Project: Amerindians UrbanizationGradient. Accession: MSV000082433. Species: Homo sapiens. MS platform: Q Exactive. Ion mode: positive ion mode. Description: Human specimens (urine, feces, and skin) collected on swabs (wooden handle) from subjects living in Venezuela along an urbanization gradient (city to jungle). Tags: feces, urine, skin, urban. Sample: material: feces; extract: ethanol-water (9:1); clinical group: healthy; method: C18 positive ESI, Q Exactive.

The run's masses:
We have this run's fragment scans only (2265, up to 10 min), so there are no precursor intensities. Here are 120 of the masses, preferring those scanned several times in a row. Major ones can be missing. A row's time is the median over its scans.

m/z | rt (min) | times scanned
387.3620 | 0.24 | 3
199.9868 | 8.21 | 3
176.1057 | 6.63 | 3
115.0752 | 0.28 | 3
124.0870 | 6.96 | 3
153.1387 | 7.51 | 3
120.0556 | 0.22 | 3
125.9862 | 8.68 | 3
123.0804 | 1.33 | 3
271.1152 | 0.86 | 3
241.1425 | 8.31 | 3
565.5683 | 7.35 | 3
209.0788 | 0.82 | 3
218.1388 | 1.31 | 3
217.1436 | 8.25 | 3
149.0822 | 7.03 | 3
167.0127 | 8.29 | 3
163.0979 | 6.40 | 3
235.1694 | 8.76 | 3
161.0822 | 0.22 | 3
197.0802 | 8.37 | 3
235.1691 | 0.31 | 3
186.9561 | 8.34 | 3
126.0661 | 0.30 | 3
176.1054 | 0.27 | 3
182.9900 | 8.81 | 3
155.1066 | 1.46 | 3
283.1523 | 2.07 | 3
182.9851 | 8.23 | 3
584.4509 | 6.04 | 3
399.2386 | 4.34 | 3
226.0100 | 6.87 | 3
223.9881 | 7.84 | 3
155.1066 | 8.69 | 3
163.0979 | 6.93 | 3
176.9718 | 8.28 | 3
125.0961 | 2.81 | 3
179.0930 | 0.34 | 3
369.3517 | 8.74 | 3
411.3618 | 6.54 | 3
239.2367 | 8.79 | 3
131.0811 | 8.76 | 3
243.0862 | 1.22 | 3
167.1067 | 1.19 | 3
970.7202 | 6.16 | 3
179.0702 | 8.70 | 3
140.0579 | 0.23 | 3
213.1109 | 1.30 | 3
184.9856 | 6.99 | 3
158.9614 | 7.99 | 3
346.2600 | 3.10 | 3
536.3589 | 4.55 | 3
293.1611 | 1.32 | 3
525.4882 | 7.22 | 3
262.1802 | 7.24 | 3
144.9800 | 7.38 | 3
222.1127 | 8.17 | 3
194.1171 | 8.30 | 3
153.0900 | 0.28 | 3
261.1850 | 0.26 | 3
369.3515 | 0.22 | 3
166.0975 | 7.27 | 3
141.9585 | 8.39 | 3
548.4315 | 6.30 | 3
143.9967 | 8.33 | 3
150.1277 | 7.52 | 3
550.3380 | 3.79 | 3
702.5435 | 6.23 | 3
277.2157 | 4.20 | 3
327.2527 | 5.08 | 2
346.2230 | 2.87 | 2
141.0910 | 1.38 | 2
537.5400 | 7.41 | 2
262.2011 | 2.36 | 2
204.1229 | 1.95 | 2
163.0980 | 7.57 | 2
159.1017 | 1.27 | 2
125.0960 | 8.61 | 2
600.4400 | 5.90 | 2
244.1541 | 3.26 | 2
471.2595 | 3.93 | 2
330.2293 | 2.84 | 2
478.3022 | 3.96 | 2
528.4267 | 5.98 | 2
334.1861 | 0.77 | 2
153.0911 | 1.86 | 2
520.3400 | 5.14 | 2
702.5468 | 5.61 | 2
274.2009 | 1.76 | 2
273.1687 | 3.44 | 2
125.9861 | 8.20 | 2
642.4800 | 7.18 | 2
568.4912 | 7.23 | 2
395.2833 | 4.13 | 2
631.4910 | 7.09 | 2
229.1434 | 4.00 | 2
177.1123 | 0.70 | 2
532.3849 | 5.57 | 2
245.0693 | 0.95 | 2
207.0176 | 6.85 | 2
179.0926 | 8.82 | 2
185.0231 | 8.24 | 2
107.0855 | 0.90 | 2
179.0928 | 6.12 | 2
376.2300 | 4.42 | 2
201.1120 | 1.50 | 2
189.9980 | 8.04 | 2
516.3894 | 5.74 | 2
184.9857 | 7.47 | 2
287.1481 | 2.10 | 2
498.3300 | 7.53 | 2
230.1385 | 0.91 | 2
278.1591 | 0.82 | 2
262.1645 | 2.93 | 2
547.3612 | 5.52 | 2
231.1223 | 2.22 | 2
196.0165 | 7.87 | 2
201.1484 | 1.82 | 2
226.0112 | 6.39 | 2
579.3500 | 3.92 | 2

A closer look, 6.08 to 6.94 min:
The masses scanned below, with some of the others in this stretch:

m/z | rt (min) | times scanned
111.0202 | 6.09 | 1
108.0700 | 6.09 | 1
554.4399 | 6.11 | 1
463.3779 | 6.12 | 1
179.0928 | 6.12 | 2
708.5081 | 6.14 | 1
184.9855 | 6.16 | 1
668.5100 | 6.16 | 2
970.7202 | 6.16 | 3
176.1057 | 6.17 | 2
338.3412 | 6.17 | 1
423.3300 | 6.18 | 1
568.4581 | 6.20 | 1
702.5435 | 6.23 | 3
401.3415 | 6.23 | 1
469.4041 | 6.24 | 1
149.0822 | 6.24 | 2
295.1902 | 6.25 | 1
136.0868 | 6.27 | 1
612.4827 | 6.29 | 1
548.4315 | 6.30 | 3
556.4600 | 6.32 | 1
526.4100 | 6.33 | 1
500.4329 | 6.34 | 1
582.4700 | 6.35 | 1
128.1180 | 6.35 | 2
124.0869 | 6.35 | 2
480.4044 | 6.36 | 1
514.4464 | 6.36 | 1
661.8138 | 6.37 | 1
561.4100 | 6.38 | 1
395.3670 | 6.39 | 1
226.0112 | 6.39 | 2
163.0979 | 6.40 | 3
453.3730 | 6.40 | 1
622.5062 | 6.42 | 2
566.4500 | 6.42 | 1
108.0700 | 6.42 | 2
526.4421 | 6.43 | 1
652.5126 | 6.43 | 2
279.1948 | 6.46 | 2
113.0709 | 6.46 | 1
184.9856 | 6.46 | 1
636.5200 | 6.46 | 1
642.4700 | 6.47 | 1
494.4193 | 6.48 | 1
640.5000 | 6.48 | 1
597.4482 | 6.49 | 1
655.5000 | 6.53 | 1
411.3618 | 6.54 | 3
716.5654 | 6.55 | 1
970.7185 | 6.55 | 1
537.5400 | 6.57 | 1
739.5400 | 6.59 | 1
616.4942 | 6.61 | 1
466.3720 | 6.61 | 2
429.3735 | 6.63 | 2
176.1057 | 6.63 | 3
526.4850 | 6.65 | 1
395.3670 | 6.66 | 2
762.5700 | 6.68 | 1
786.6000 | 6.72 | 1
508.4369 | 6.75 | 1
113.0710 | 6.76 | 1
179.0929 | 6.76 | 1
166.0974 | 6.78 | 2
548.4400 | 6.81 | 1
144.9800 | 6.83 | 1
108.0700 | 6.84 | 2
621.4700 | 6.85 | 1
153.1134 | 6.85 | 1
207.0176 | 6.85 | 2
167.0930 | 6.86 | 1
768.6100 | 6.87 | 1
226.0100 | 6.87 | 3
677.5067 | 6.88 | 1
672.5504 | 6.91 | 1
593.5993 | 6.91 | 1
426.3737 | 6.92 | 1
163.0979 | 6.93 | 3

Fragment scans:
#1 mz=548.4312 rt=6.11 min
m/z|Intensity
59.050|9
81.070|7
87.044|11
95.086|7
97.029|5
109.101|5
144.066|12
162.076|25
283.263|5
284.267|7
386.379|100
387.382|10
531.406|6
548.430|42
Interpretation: Ion formula probably C33H58NO5+.
Peak assignments:
- 548.430: C33H58NO5+ precursor
- 531.406: C33H55O5+ (NH3 lost)
- 386.379: C27H48N+
- 283.263: C18H35O2+
- 162.076: C6H12NO4+
- 144.066: C6H10NO3+
- 109.101: C8H13+
- 97.029: C5H5O2+
- 95.086: C7H11+
- 87.044: C4H7O2+
- 81.070: C6H9+
- 59.050: C3H7O+

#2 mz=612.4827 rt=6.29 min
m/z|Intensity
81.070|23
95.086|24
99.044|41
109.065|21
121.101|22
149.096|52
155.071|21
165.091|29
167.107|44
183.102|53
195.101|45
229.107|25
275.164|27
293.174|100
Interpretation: Ion formula probably C35H66NO7+.
Peak assignments:
- 293.174: C17H25O4+
- 275.164: C17H23O3+
- 229.107: C11H17O5+
- 195.101: C11H15O3+
- 183.102: C10H15O3+
- 167.107: C10H15O2+
- 165.091: C10H13O2+
- 155.071: C8H11O3+
- 149.096: C10H13O+
- 109.065: C7H9O+
- 99.044: C5H7O2+
- 95.086: C7H11+
- 81.070: C6H9+

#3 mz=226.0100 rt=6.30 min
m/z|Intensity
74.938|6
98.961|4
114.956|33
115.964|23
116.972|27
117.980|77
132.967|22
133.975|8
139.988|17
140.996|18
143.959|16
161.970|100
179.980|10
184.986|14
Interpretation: Likely inorganic or metal-containing ion.

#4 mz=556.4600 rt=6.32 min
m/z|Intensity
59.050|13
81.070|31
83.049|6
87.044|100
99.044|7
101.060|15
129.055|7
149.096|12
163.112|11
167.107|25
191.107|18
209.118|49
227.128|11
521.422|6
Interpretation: Ion C32H62NO6+, likely [M+NH4]+ of C32H58O6; structure open.
Peak assignments:
- 521.422: C32H57O5+ (H2O + NH3 lost)
- 227.128: C12H19O4+
- 209.118: C12H17O3+
- 191.107: C12H15O2+
- 167.107: C10H15O2+
- 163.112: C11H15O+
- 149.096: C10H13O+
- 129.055: C6H9O3+
- 101.060: C5H9O2+
- 99.044: C5H7O2+
- 87.044: C4H7O2+
- 83.049: C5H7O+
- 81.070: C6H9+
- 59.050: C3H7O+

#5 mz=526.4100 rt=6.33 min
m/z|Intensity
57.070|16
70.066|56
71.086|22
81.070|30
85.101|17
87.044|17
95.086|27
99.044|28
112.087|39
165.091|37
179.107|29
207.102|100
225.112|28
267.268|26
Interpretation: The ion is C30H56NO6+. This scan alone may not settle the call.
Peak assignments:
- 267.268: C18H35O+
- 225.112: C12H17O4+
- 207.102: C12H15O3+
- 179.107: C11H15O2+
- 165.091: C10H13O2+
- 99.044: C5H7O2+
- 95.086: C7H11+
- 87.044: C4H7O2+
- 85.101: C6H13+
- 81.070: C6H9+
- 71.086: C5H11+
- 57.070: C4H9+

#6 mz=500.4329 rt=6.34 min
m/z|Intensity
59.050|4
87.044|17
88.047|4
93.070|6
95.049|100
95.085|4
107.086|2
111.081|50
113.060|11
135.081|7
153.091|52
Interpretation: By mass alone: 135.081 C9H11O+, 111.081 C7H11O+, 95.049 C6H7O+, 93.070 C7H9+, 87.044 C4H7O2+. Formula candidates: C29H58NO5+, score 0.50. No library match.

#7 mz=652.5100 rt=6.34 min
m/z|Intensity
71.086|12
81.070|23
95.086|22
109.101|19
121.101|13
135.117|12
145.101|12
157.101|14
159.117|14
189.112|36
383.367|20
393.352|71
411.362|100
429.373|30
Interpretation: By mass alone: 159.117 C12H15+, 157.101 C12H13+, 145.101 C11H13+, 135.117 C10H15+, 109.101 C8H13+, 95.086 C7H11+, 81.070 C6H9+, 71.086 C5H11+. No formula scored well. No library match.

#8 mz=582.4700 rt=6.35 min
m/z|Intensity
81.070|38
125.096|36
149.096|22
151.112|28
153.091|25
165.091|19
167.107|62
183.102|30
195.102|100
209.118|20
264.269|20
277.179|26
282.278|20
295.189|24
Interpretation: By mass alone: 151.112 C10H15O+, 149.096 C10H13O+, 81.070 C6H9+. Formula candidates: C34H64NO6+, score 0.21. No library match.

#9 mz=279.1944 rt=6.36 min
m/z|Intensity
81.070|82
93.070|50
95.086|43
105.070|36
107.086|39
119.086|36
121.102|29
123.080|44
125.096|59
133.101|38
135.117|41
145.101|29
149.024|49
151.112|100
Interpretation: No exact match. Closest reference: FA 18:3;O ([M+H-H2O]+ 277.2162), shifted by +1.9793 (+O -CH2). That gives C17H27O3+. The scaffold is a hypothesis.
Peak assignments:
- 151.112: C10H15O+
- 145.101: C11H13+
- 135.117: C10H15+
- 119.086: C9H11+
- 107.086: C8H11+
- 105.070: C8H9+
- 95.086: C7H11+
- 93.070: C7H9+
- 81.070: C6H9+

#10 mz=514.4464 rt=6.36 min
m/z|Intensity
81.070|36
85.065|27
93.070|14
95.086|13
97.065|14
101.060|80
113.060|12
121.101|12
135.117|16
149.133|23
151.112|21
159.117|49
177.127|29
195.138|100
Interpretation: C30H60NO5+ fits the precursor's mass; [M+NH4]+ of C30H56O5. Structure not assigned.
Peak assignments:
- 195.138: C12H19O2+
- 177.127: C12H17O+
- 159.117: C12H15+
- 151.112: C10H15O+
- 149.133: C11H17+
- 135.117: C10H15+
- 113.060: C6H9O2+
- 101.060: C5H9O2+
- 97.065: C6H9O+
- 95.086: C7H11+
- 93.070: C7H9+
- 85.065: C5H9O+
- 81.070: C6H9+

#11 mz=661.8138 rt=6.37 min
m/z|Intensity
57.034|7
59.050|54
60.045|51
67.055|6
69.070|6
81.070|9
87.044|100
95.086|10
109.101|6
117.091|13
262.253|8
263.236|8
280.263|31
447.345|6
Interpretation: By mass alone: 117.091 C6H13O2+, 109.101 C8H13+, 95.086 C7H11+, 87.044 C4H7O2+, 81.070 C6H9+, 69.070 C5H9+, 67.055 C5H7+, 60.045 C2H6NO+, 59.050 C3H7O+, 57.034 C3H5O+. No formula scored well. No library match.

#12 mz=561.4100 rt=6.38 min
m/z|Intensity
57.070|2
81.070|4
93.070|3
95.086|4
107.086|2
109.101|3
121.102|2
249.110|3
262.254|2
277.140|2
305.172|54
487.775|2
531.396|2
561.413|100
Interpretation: Ion C32H58NaO6+, likely [M+Na]+ of C32H58O6; structure open.
Peak assignments:
- 561.413: C32H58NaO6+ precursor
- 305.172: C16H26NaO4+
- 277.140: C14H22NaO4+
- 249.110: C12H18NaO4+
- 109.101: C8H13+
- 95.086: C7H11+
- 93.070: C7H9+
- 81.070: C6H9+
- 57.070: C4H9+

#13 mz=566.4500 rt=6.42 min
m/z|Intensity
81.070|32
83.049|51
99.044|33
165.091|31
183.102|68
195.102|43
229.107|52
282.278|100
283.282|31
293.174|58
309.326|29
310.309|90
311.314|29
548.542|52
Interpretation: By mass alone: 99.044 C5H7O2+, 83.049 C5H7O+, 81.070 C6H9+. No formula scored well. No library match.

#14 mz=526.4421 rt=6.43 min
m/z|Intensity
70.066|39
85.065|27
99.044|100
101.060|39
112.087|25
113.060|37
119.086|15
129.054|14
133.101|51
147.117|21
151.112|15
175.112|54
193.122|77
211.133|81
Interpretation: By mass alone: 151.112 C10H15O+, 147.117 C11H15+, 119.086 C9H11+, 113.060 C6H9O2+, 112.087 C5H10N3+, 101.060 C5H9O2+, 99.044 C5H7O2+, 85.065 C5H9O+, 70.066 C4H8N+. Possible markers: 70.066 (proline immonium). No formula scored well. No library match.

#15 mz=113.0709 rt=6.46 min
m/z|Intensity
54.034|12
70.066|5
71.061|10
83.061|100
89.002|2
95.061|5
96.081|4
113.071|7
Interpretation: Ion C5H9N2O+, likely [M+H]+ of C5H8N2O; structure open.
Peak assignments:
- 113.071: C5H9N2O+ precursor
- 95.061: C5H7N2+ (H2O lost)
- 83.061: C4H7N2+ (CH2O lost)
- 71.061: C3H7N2+ (C2H2O lost)
- 70.066: C4H8N+ (HNCO lost)
- 54.034: C3H4N+ (C2H5NO lost)

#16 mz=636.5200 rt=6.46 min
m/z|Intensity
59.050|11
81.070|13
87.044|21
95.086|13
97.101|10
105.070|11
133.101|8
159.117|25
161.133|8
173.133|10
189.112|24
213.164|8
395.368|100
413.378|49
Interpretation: Ion formula probably C38H70NO6+.
Peak assignments:
- 413.378: C29H49O+
- 213.164: C16H21+
- 189.112: C9H17O4+
- 173.133: C13H17+
- 161.133: C12H17+
- 159.117: C12H15+
- 105.070: C8H9+
- 97.101: C7H13+
- 95.086: C7H11+
- 87.044: C4H7O2+
- 81.070: C6H9+
- 59.050: C3H7O+

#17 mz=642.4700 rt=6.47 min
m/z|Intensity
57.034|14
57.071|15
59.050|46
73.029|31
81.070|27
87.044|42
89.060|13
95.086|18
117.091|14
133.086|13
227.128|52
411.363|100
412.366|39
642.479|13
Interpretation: Ion formula probably C37H65NNaO6+. This ion alone may not settle the call.
Peak assignments:
- 642.479: C37H65NNaO6+ precursor
- 411.363: C29H47O+
- 227.128: C12H19O4+
- 117.091: C6H13O2+
- 95.086: C7H11+
- 87.044: C4H7O2+
- 81.070: C6H9+
- 73.029: C3H5O2+
- 59.050: C3H7O+
- 57.071: C4H9+
- 57.034: C3H5O+

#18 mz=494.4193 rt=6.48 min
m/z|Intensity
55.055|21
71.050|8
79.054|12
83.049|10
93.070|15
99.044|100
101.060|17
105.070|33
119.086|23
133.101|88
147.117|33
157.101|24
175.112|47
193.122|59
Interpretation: Ion C30H56NO4+, likely [M+NH4]+ of C30H52O4; structure open.
Peak assignments:
- 193.122: C12H17O2+
- 175.112: C12H15O+
- 157.101: C12H13+
- 147.117: C11H15+
- 119.086: C9H11+
- 105.070: C8H9+
- 101.060: C5H9O2+
- 99.044: C5H7O2+
- 93.070: C7H9+
- 83.049: C5H7O+
- 79.054: C6H7+
- 71.050: C4H7O+
- 55.055: C4H7+

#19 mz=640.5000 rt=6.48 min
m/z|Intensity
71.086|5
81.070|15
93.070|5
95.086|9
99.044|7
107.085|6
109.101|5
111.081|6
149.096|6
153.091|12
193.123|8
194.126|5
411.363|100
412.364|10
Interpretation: By mass alone: 149.096 C10H13O+, 111.081 C7H11O+, 109.101 C8H13+, 107.085 C8H11+, 99.044 C5H7O2+, 95.086 C7H11+, 93.070 C7H9+, 81.070 C6H9+, 71.086 C5H11+. No formula scored well. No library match.

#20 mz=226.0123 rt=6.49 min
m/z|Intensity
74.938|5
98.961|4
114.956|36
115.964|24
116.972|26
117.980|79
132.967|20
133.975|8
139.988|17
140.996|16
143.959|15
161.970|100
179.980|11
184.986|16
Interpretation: Likely inorganic or metal-containing ion.

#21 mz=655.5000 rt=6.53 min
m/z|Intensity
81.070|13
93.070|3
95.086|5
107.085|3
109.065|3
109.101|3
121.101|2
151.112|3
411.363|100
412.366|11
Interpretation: By mass alone: 95.086 C7H11+, 81.070 C6H9+. No formula scored well. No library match.

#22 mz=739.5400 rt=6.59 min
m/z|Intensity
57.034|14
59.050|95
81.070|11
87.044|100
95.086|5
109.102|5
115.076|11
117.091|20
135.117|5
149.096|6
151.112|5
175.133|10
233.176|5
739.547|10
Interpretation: By mass alone: 149.096 C10H13O+, 117.091 C6H13O2+, 115.076 C6H11O2+, 109.102 C8H13+, 95.086 C7H11+, 87.044 C4H7O2+, 81.070 C6H9+, 59.050 C3H7O+, 57.034 C3H5O+. Formula candidates: C41H76N2O7P+, score 0.12. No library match.

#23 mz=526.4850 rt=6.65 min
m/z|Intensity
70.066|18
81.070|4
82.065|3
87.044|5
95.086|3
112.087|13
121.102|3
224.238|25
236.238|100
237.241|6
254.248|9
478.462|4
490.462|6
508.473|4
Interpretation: The ion is C32H64NO4+.
Peak assignments:
- 490.462: C32H60NO2+ (2 H2O lost)
- 254.248: C16H32NO+
- 236.238: C16H30N+
- 224.238: C15H30N+
- 87.044: C4H7O2+
- 70.066: C4H8N+

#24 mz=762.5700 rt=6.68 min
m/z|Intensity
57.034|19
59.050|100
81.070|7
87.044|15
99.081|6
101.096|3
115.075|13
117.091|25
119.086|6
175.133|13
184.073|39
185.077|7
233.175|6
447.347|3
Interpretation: By mass alone: 119.086 C9H11+, 117.091 C6H13O2+, 99.081 C6H11O+, 87.044 C4H7O2+, 81.070 C6H9+, 59.050 C3H7O+, 57.034 C3H5O+. No formula scored well. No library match.

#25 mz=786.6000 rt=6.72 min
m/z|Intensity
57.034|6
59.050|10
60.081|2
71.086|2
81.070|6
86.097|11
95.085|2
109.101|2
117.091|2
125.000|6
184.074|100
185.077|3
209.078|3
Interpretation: Level 3: PC 36:2 | C44H84NO8P | [M+H]+.
Peak assignments:
- 184.074: C5H15NO4P+
- 125.000: C2H6O4P+
- 86.097: C5H12N+
- 81.070: C6H9+
- 59.050: C3H7O+
- 57.034: C3H5O+

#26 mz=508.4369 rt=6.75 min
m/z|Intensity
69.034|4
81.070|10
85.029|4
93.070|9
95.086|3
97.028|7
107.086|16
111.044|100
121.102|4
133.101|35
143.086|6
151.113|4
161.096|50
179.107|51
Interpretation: Ion formula probably C31H58NO4+.
Peak assignments:
- 179.107: C11H15O2+
- 161.096: C11H13O+
- 143.086: C11H11+
- 111.044: C6H7O2+
- 107.086: C8H11+
- 97.028: C5H5O2+
- 93.070: C7H9+
- 81.070: C6H9+

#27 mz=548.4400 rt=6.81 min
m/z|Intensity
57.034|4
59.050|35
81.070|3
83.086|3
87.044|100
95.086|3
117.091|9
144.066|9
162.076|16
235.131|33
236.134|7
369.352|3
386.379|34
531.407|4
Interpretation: By mass alone: 144.066 C6H10NO3+, 117.091 C6H13O2+, 87.044 C4H7O2+, 59.050 C3H7O+. No formula scored well. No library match.

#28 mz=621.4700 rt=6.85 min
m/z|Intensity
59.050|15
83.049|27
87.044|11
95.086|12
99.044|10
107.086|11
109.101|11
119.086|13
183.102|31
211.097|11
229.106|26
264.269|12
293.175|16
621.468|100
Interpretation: Ion formula probably C35H66NaO7+. This ion alone may not settle the call.
Peak assignments:
- 621.468: C35H66NaO7+ precursor
- 293.175: C17H25O4+
- 229.106: C11H17O5+
- 211.097: C11H15O4+
- 183.102: C10H15O3+
- 119.086: C9H11+
- 109.101: C8H13+
- 107.086: C8H11+
- 99.044: C5H7O2+
- 95.086: C7H11+
- 87.044: C4H7O2+
- 83.049: C5H7O+
- 59.050: C3H7O+

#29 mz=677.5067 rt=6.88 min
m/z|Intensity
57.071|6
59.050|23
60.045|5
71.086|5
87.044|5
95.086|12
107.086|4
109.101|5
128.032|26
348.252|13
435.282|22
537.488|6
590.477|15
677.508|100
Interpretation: [M+Na]+ of C37H70N2O7; a weak lead is CC(C)CCCCCCCCCCCC(=O)OC(CCCCCCCCCCCC(C)C)CC(=O)NCC(=O)NC(CO)C(=O)O or something close to it.
Peak assignments:
- 677.508: C37H70N2NaO7+ precursor
- 435.282: C22H40N2NaO5+
- 128.032: C3H7NNaO3+
- 109.101: C8H13+
- 107.086: C8H11+
- 95.086: C7H11+
- 87.044: C4H7O2+
- 71.086: C5H11+
- 60.045: C2H6NO+
- 59.050: C3H7O+
- 57.071: C4H9+
Candidates for C37H70N2O7 [M+Na]+, with the chance of each:
- CC(C)CCCCCCCCCCCC(=O)OC(CCCCCCCCCCCC(C)C)CC(=O)NCC(=O)NC(CO)C(=O)O, p=0.34
- NAGlySer 15:0/17:0, CCCCCCCCCCCCCCC(=O)OC(CCCCCCCC)CCCCCCCC(=O)NCC(=O)NC(CO)C(=O)O, p=0.08
- CCCC(C)CCCCCCCCCC(CC(=O)NCC(=O)NC(CO)C(=O)O)OC(=O)CCCCCCCCCCCC(C)C, p=0.04
- other, p=0.54

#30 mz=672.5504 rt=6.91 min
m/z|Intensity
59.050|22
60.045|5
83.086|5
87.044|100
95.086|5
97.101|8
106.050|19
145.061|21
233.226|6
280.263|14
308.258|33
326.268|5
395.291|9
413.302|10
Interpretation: Elutes with scan 29, and together they fit one molecule, C37H70N2O7, as [M+Na]+ there and [M+NH4]+ here. So this ion is probably C37H74N3O7+.
Peak assignments:
- 413.302: C22H41N2O5+
- 326.268: C19H36NO3+
- 308.258: C19H34NO2+
- 280.263: C18H34NO+
- 233.226: C17H29+
- 145.061: C5H9N2O3+
- 106.050: C3H8NO3+
- 97.101: C7H13+
- 95.086: C7H11+
- 87.044: C4H7O2+
- 83.086: C6H11+
- 60.045: C2H6NO+
- 59.050: C3H7O+
Candidates for C37H70N2O7 [M+NH4]+, with the chance of each:
- CC(C)CCCCCCCCCCCC(=O)OC(CCCCCCCCCCCC(C)C)CC(=O)NCC(=O)NC(CO)C(=O)O, p=0.28
- other, p=0.72

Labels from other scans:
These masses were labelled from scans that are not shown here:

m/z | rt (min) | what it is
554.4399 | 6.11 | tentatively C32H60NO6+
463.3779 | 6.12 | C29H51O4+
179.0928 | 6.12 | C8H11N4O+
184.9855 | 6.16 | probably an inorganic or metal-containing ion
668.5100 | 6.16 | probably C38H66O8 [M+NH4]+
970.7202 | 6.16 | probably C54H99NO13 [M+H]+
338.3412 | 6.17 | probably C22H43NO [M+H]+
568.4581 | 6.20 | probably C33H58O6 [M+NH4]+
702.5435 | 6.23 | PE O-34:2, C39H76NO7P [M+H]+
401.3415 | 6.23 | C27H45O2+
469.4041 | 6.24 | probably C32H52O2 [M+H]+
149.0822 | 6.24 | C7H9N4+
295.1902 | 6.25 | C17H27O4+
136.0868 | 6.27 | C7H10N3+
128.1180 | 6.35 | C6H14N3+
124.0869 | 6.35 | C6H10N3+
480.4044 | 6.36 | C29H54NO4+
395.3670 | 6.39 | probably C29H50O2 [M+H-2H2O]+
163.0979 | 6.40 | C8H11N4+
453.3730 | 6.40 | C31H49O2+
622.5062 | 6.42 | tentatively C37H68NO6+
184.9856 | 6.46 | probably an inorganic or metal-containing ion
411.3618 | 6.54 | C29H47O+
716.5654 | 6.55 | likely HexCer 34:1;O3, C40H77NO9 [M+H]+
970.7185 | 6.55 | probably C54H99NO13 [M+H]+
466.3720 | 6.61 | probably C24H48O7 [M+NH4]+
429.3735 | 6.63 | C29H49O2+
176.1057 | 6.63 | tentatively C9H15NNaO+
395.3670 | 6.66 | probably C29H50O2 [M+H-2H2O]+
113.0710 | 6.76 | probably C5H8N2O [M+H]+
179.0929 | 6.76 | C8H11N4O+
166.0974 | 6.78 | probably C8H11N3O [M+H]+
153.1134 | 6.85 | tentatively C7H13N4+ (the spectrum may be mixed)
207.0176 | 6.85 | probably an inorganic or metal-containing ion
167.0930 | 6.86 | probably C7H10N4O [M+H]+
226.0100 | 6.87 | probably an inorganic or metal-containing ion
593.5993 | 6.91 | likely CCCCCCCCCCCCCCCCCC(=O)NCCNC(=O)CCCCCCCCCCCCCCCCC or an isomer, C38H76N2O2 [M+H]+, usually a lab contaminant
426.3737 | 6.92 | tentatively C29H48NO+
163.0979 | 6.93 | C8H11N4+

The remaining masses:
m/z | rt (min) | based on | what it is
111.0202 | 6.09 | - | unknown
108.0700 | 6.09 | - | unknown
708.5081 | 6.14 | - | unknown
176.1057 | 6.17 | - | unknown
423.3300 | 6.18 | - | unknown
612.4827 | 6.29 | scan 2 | tentatively C35H66NO7+
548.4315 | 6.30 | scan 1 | tentatively C33H58NO5+
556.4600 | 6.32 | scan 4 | probably C32H58O6 [M+NH4]+
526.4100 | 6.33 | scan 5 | probably C30H56NO6+
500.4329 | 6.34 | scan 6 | unknown
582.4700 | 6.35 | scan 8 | unknown
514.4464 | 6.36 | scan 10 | probably C30H56O5 [M+NH4]+
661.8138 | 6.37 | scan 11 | unknown
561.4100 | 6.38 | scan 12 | probably C32H58O6 [M+Na]+
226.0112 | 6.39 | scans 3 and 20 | probably an inorganic or metal-containing ion
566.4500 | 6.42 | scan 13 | unknown
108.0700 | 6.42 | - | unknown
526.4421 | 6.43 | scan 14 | unknown
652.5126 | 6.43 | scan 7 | unknown
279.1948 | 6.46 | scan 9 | C17H27O3+
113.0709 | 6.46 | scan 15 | probably C5H8N2O [M+H]+
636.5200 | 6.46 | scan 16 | tentatively C38H70NO6+
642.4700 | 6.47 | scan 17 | tentatively C37H65NNaO6+
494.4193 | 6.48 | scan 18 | probably C30H52O4 [M+NH4]+
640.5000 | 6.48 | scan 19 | unknown
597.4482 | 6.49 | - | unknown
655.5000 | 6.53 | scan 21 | unknown
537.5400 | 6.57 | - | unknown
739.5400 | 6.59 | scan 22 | unknown
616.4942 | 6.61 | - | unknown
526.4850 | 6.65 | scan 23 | C32H64NO4+
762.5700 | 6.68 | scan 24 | unknown
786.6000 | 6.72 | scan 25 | PC 36:2, C44H84NO8P [M+H]+
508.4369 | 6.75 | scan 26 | tentatively C31H58NO4+
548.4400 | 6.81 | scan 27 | unknown
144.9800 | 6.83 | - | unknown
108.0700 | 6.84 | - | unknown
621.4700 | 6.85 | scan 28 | tentatively C35H66NaO7+
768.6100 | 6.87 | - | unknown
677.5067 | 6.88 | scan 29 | tentatively CC(C)CCCCCCCCCCCC(=O)OC(CCCCCCCCCCCC(C)C)CC(=O)NCC(=O)NC(CO)C(=O)O or an isomer, C37H70N2O7 [M+Na]+
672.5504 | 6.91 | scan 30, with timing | probably [M+NH4]+ of the molecule that gives 677.5067 (C37H70N2O7)

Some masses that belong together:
- At 6.88 min, 2 masses probably come from one molecule, tentatively CC(C)CCCCCCCCCCCC(=O)OC(CCCCCCCCCCCC(C)C)CC(=O)NCC(=O)NC(CO)C(=O)O or an isomer (C37H70N2O7): 677.5067 [M+Na]+ and 672.5504 [M+NH4]+.